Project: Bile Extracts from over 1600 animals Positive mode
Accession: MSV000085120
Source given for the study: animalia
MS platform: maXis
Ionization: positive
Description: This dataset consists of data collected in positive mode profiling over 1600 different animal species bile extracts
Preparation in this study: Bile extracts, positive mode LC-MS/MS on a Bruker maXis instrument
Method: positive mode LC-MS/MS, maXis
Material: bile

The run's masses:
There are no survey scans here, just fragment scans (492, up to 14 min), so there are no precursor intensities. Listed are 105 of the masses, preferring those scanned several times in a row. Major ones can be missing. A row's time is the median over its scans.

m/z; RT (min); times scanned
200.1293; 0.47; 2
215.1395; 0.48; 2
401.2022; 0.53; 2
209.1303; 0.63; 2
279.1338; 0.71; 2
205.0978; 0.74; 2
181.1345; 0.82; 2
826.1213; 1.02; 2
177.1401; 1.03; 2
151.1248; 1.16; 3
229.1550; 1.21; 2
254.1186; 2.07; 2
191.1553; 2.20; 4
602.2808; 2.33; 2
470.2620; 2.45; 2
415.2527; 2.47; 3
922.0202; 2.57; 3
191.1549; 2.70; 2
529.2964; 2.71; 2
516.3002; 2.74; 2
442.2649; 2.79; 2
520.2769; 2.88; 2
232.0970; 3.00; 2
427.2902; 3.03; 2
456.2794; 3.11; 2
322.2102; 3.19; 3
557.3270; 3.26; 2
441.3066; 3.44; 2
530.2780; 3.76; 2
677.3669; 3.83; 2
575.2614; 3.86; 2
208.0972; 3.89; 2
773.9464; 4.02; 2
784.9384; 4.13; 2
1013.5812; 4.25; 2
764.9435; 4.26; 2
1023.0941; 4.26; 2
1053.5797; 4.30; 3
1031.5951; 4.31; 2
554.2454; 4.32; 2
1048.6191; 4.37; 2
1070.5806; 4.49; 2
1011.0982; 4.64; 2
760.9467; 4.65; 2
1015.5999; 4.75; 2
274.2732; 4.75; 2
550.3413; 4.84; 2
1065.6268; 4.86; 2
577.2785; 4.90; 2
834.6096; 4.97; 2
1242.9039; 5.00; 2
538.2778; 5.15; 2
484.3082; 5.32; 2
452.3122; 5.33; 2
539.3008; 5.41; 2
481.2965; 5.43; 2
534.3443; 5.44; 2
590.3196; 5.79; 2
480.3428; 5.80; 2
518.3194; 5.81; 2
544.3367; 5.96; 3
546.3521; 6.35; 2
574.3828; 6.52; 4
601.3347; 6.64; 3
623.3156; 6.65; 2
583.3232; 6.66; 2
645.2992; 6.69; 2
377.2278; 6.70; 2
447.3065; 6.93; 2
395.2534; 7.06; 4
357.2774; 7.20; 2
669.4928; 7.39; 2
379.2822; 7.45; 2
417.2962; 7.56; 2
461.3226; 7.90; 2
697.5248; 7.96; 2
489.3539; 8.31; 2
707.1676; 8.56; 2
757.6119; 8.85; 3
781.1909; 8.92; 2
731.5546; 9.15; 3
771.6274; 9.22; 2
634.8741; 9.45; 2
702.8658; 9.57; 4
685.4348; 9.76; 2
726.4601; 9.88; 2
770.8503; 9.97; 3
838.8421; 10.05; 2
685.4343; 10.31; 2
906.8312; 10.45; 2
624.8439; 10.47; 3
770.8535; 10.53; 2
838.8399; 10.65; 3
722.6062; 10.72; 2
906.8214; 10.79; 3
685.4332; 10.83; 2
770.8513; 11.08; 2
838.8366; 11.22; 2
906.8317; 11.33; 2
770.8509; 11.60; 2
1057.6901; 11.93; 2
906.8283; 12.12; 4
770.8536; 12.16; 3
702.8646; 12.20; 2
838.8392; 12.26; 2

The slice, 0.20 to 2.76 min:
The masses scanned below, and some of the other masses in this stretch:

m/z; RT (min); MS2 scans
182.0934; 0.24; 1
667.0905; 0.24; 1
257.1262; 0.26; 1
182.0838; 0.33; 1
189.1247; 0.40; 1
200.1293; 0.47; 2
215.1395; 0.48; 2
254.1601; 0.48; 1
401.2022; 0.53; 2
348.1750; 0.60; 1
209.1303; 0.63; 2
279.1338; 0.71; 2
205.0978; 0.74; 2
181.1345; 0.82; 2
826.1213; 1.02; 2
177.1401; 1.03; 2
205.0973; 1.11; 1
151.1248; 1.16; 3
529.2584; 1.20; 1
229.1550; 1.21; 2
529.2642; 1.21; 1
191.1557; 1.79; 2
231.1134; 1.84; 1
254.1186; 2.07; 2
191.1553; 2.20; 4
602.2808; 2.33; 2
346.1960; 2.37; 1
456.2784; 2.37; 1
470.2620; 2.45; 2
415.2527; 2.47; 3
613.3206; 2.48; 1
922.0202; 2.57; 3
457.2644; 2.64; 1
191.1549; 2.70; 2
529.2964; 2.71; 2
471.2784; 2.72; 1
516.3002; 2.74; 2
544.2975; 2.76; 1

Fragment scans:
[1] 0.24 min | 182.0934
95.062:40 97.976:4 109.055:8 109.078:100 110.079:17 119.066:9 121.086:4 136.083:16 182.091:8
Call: Composition C8H12N3O2+; not identified further. This scan alone may not settle the call. Some main peaks are unassigned, so the spectrum may be mixed.

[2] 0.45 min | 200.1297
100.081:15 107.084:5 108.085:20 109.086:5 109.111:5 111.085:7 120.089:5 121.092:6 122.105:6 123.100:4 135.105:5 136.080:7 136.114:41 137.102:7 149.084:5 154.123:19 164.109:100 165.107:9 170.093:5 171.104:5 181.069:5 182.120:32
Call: Ion C10H18NO3+, likely [M+H]+ of C10H17NO3; structure open. This scan alone may not settle the call. Confidence 0.76.
Annotated peaks:
  m/z 171.104 C9H15O3+ (loss of CH3N)
  m/z 164.109 C10H14NO+ (loss of 2 H2O)
  m/z 154.123 C9H16NO+ (loss of CH2O2)
  m/z 136.114 C9H14N+ (loss of CH2O2 + H2O)
  m/z 107.084 C8H11+ (loss of C2H7NO3)
Chance of each structure for C10H17NO3 [M+H]+:
  O=C(O)CC1(O)CCN2CCCC2C1: 12%
  not listed: 88%

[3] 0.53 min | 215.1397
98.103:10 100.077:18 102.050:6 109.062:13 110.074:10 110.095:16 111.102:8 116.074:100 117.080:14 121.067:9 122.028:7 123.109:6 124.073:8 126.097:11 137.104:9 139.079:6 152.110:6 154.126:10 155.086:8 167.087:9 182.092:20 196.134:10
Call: Composition C10H19N2O3+; not identified further. This scan alone may not settle the call. Some main peaks are unassigned, so the spectrum may be mixed.

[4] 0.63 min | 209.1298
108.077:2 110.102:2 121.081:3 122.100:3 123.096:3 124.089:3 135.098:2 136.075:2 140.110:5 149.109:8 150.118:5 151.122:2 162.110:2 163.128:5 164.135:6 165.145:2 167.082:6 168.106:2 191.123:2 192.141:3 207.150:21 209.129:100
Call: Composition C11H17N2O2+; not identified further. This scan alone may not settle the call.

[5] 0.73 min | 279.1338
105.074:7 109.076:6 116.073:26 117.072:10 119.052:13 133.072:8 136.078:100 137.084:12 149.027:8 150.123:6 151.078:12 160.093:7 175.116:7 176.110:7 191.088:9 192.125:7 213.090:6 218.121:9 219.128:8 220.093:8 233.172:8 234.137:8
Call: Tentative composition C14H19N2O4+. Some main peaks are unassigned, so the spectrum may be mixed.

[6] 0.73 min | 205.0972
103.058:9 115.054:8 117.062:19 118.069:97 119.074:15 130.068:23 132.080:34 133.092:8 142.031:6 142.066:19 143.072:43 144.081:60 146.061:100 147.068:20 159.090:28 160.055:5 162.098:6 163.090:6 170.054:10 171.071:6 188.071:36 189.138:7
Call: [M+H]+ of C11H12N2O2; best candidate, uncertain: Tryptophan, NC(Cc1c[nH]c2ccccc12)C(=O)O. Confidence 0.69.
Annotated peaks:
  m/z 188.071 C11H10NO2+ (loss of NH3)
  m/z 159.090 C10H11N2+ (loss of CH2O2)
  m/z 146.061 C9H8NO+ (loss of C2H5NO)
  m/z 144.081 C10H10N+ (loss of CH3NO2)
  m/z 142.066 C10H8N+ (loss of CH5NO2)
  m/z 132.080 C9H10N+ (loss of C2H3NO2)
  m/z 115.054 C9H7+ (loss of C2H6N2O2)
Chance of each structure for C11H12N2O2 [M+H]+:
  Tryptophan, NC(Cc1c[nH]c2ccccc12)C(=O)O: 69%
  not listed: 31%

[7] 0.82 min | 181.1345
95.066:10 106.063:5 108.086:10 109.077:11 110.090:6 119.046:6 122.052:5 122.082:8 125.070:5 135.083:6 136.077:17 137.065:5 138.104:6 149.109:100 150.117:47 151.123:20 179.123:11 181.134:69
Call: Formula candidates: C10H17N2O+, score 0.25. Losses from the precursor: CH4O to 149.109, C2H7N to 136.077. Fragments with one fitting formula: 109.077 C6H9N2+.

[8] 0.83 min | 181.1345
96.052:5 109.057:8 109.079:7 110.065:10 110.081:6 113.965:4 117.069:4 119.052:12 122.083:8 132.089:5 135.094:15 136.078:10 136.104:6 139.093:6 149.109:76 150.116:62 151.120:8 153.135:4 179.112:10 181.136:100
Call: Formula candidates: C10H17N2O+, score 0.23. Losses from the precursor: CH4O to 149.109, C2H7N to 136.078, C2H6O to 135.094.

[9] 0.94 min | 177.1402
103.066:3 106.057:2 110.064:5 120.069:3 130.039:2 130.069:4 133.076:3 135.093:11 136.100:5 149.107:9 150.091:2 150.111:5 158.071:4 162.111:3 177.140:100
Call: Losses from the precursor: C3H6 to 135.093.

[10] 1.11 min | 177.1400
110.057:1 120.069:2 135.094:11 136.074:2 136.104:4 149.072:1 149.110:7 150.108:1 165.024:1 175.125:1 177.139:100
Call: Losses from the precursor: C2H4 to 149.110, C3H6 to 135.094.

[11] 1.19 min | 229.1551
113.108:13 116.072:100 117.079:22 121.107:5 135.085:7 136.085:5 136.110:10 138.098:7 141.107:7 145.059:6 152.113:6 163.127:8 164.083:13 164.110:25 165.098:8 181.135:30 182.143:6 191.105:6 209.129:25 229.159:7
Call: Formula candidates: C11H21N2O3+, score 0.39. Fragments with one fitting formula: 145.059 C5H9N2O3+, 116.072 C5H10NO2+, 113.108 C6H13N2+.

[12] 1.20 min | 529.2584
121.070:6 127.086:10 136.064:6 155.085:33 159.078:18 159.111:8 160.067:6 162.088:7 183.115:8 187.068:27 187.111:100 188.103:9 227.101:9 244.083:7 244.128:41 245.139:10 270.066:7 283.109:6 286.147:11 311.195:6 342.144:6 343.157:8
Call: Ion C22H37N6O9+, likely [M+H]+ of C22H36N6O9; structure open. Confidence 0.89.
Annotated peaks:
  m/z 342.144 C13H20N5O6+
  m/z 283.109 C16H15N2O3+
  m/z 188.103 C7H14N3O3+
  m/z 162.088 C5H12N3O3+
  m/z 159.078 C6H11N2O3+
  m/z 155.085 C12H11+
  m/z 127.086 C6H11N2O+
Chance of each structure for C22H36N6O9 [M+H]+:
  CC(NC(=O)C1CCCN1C(=O)CNC(=O)C(NC(=O)C(CCC(=O)O)NC(=O)CN)C(C)C)C(=O)O (in silico): 14%
  not listed: 86%

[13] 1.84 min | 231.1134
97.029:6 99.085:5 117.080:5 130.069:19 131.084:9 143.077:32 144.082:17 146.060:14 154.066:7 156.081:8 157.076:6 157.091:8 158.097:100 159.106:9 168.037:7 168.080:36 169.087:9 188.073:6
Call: [M+H]+, C13H14N2O2, CC1NC(C(=O)O)Cc2c1[nH]c1ccccc21, Tetrahydroharman-3-carboxylic acid [level 2].
Annotated peaks:
  m/z 188.073 C11H10NO2+ (loss of C2H5N)
  m/z 168.080 C12H10N+ (loss of CH5NO2)
  m/z 158.097 C11H12N+ (loss of C2H3NO2)
  m/z 156.081 C11H10N+ (loss of C2H5NO2)
  m/z 154.066 C11H8N+ (loss of C2H7NO2)
  m/z 146.060 C9H8NO+ (loss of C4H7NO)
  m/z 144.082 C10H10N+ (loss of C3H5NO2)

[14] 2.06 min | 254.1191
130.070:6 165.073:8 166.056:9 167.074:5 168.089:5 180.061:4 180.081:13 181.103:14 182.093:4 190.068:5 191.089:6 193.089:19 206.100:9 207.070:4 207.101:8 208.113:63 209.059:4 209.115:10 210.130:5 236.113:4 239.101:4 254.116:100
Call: Ion C16H16NO2+, likely [M+H]+ of C16H15NO2; structure open. This scan alone may not settle the call. Confidence 0.75.
Annotated peaks:
  m/z 254.116 C16H16NO2+ precursor
  m/z 210.130 C15H16N+ (loss of CO2)
  m/z 209.059 C14H9O2+ (loss of C2H7N)
  m/z 208.113 C15H14N+ (loss of CH2O2)
  m/z 190.068 C14H8N+
  m/z 181.103 C14H13+ (loss of C2H3NO2)
  m/z 180.081 C13H10N+ (loss of C3H6O2)

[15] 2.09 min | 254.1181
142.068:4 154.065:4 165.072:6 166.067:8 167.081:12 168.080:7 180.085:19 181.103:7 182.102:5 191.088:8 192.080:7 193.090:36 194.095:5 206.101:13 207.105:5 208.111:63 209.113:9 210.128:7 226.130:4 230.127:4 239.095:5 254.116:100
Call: Ion C16H16NO2+, likely [M+H]+ of C16H15NO2; structure open. Confidence 0.92.
Annotated peaks:
  m/z 254.116 C16H16NO2+ precursor
  m/z 210.128 C15H16N+ (loss of CO2)
  m/z 208.111 C15H14N+ (loss of CH2O2)
  m/z 192.080 C14H10N+ (loss of C2H6O2)
  m/z 191.088 C15H11+ (loss of CH5NO2)
  m/z 181.103 C14H13+ (loss of C2H3NO2)
  m/z 168.080 C12H10N+ (loss of C4H6O2)
  m/z 166.067 C12H8N+ (loss of C4H8O2)
  m/z 165.072 C13H9+ (loss of C3H7NO2)
  m/z 154.065 C11H8N+

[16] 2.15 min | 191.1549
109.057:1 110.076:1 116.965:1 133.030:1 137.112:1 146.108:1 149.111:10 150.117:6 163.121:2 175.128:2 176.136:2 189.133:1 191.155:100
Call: Tentative composition C12H19N2+. This spectrum alone may not be enough to confirm it.

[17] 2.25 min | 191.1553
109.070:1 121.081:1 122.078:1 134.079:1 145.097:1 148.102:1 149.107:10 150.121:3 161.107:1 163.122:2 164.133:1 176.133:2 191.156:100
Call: Formula candidates: C12H19N2+, score 0.28. Losses from the precursor: C3H6 to 149.107.

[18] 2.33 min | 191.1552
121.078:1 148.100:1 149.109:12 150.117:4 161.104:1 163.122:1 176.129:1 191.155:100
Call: Formula candidates: C12H19N2+, score 0.46. Losses from the precursor: C3H6 to 149.109.

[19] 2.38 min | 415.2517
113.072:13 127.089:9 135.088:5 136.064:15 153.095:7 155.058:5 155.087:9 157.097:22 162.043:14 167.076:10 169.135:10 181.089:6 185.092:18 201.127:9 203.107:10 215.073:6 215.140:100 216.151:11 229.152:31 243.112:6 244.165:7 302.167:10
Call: Ion C19H35N4O6+, likely [M+H]+ of C19H34N4O6; structure open. Confidence 0.87. Likely class: Polypeptides. This scan alone may not settle the call.
Annotated peaks:
  m/z 244.165 C11H22N3O3+
  m/z 243.112 C9H15N4O4+
  m/z 216.151 C13H18N3+
  m/z 215.140 C10H19N2O3+
  m/z 203.107 C13H15O2+
  m/z 201.127 C14H17O+
  m/z 185.092 C8H13N2O3+
  m/z 169.135 C9H17N2O+
  m/z 157.097 C7H13N2O2+
  m/z 155.087 C12H11+
  m/z 127.089 C6H11N2O+
  m/z 113.072 C5H9N2O+
Chance of each structure for C19H34N4O6 [M+H]+:
  CC(C)C(NC(=O)C1CCCN1C(=O)C(NC(=O)C(N)C(C)O)C(C)C)C(=O)O (in silico): 4%
  CCC(C)C(NC(=O)C(N)CO)C(=O)N1CCCC1C(=O)NC(C(=O)O)C(C)C (in silico): 3%
  CC(C)CC(NC(=O)C(N)CO)C(=O)N1CCCC1C(=O)NC(C(=O)O)C(C)C (in silico): 3%
  not listed: 90%

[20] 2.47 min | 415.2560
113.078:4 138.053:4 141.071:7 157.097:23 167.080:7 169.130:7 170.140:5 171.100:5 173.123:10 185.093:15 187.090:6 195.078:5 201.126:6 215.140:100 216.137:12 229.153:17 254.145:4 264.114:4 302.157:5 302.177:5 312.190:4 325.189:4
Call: Ion C19H35N4O6+, likely [M+H]+ of C19H34N4O6; structure open. This scan alone may not settle the call. Confidence 0.84.
Annotated peaks:
  m/z 325.189 C15H25N4O4+ (loss of C4H10O2)
  m/z 312.190 C15H26N3O4+
  m/z 302.177 C18H24NO3+
  m/z 302.157 C14H24NO6+
  m/z 229.153 C11H21N2O3+
  m/z 215.140 C10H19N2O3+
  m/z 195.078 C9H11N2O3+
  m/z 185.093 C8H13N2O3+
  m/z 157.097 C7H13N2O2+
  m/z 141.071 C11H9+
Chance of each structure for C19H34N4O6 [M+H]+:
  CC(C)C(NC(=O)C1CCCN1C(=O)C(NC(=O)C(N)C(C)O)C(C)C)C(=O)O (in silico): 4%
  CCC(C)C(NC(=O)C(N)CO)C(=O)N1CCCC1C(=O)NC(C(=O)O)C(C)C (in silico): 3%
  CC(C)CC(NC(=O)C(N)CO)C(=O)N1CCCC1C(=O)NC(C(=O)O)C(C)C (in silico): 3%
  not listed: 90%

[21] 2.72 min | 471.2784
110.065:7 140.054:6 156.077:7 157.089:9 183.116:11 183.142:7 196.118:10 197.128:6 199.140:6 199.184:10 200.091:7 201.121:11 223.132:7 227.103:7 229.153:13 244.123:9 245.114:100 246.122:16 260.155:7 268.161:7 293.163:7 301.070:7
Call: Tentative composition C22H39N4O7+. This scan alone may not settle the call. Confidence 0.62.
Annotated peaks:
  m/z 246.122 C13H16N3O2+
  m/z 245.114 C10H17N2O5+
  m/z 229.153 C11H21N2O3+
  m/z 227.103 C10H15N2O4+
  m/z 200.091 C9H14NO4+
  m/z 197.128 C10H17N2O2+
  m/z 196.118 C7H18NO5+
  m/z 183.116 C14H15+
  m/z 156.077 C6H10N3O2+

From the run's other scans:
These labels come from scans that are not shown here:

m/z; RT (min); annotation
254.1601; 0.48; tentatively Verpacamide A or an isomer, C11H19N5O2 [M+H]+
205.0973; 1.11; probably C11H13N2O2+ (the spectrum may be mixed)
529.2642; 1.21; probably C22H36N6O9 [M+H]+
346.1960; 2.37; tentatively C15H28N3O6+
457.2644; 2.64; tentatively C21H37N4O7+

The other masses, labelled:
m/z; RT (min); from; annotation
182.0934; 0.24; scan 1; probably C8H12N3O2+ (the spectrum may be mixed)
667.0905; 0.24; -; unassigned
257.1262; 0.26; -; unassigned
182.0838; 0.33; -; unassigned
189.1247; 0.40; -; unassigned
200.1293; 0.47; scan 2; probably C10H17NO3 [M+H]+
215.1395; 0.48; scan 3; probably C10H19N2O3+ (the spectrum may be mixed)
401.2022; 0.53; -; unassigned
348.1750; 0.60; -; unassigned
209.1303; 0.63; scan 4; probably C11H17N2O2+
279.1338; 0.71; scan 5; tentatively C14H19N2O4+ (the spectrum may be mixed)
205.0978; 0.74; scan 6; tentatively Tryptophan, C11H12N2O2 [M+H]+
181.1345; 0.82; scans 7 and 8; unassigned
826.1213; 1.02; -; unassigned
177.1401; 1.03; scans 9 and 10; unassigned
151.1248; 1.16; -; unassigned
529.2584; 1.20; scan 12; probably C22H36N6O9 [M+H]+
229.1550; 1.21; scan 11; unassigned
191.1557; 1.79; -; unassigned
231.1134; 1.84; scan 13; putatively Tetrahydroharman-3-carboxylic acid, C13H14N2O2 [M+H]+
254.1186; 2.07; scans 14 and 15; probably C16H15NO2 [M+H]+
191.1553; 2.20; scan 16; tentatively C12H19N2+
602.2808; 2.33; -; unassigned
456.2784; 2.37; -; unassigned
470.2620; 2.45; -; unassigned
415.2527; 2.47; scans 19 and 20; probably C19H34N4O6 [M+H]+
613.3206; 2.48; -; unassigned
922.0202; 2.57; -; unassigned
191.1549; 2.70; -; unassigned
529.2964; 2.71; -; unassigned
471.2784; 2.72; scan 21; tentatively C22H39N4O7+
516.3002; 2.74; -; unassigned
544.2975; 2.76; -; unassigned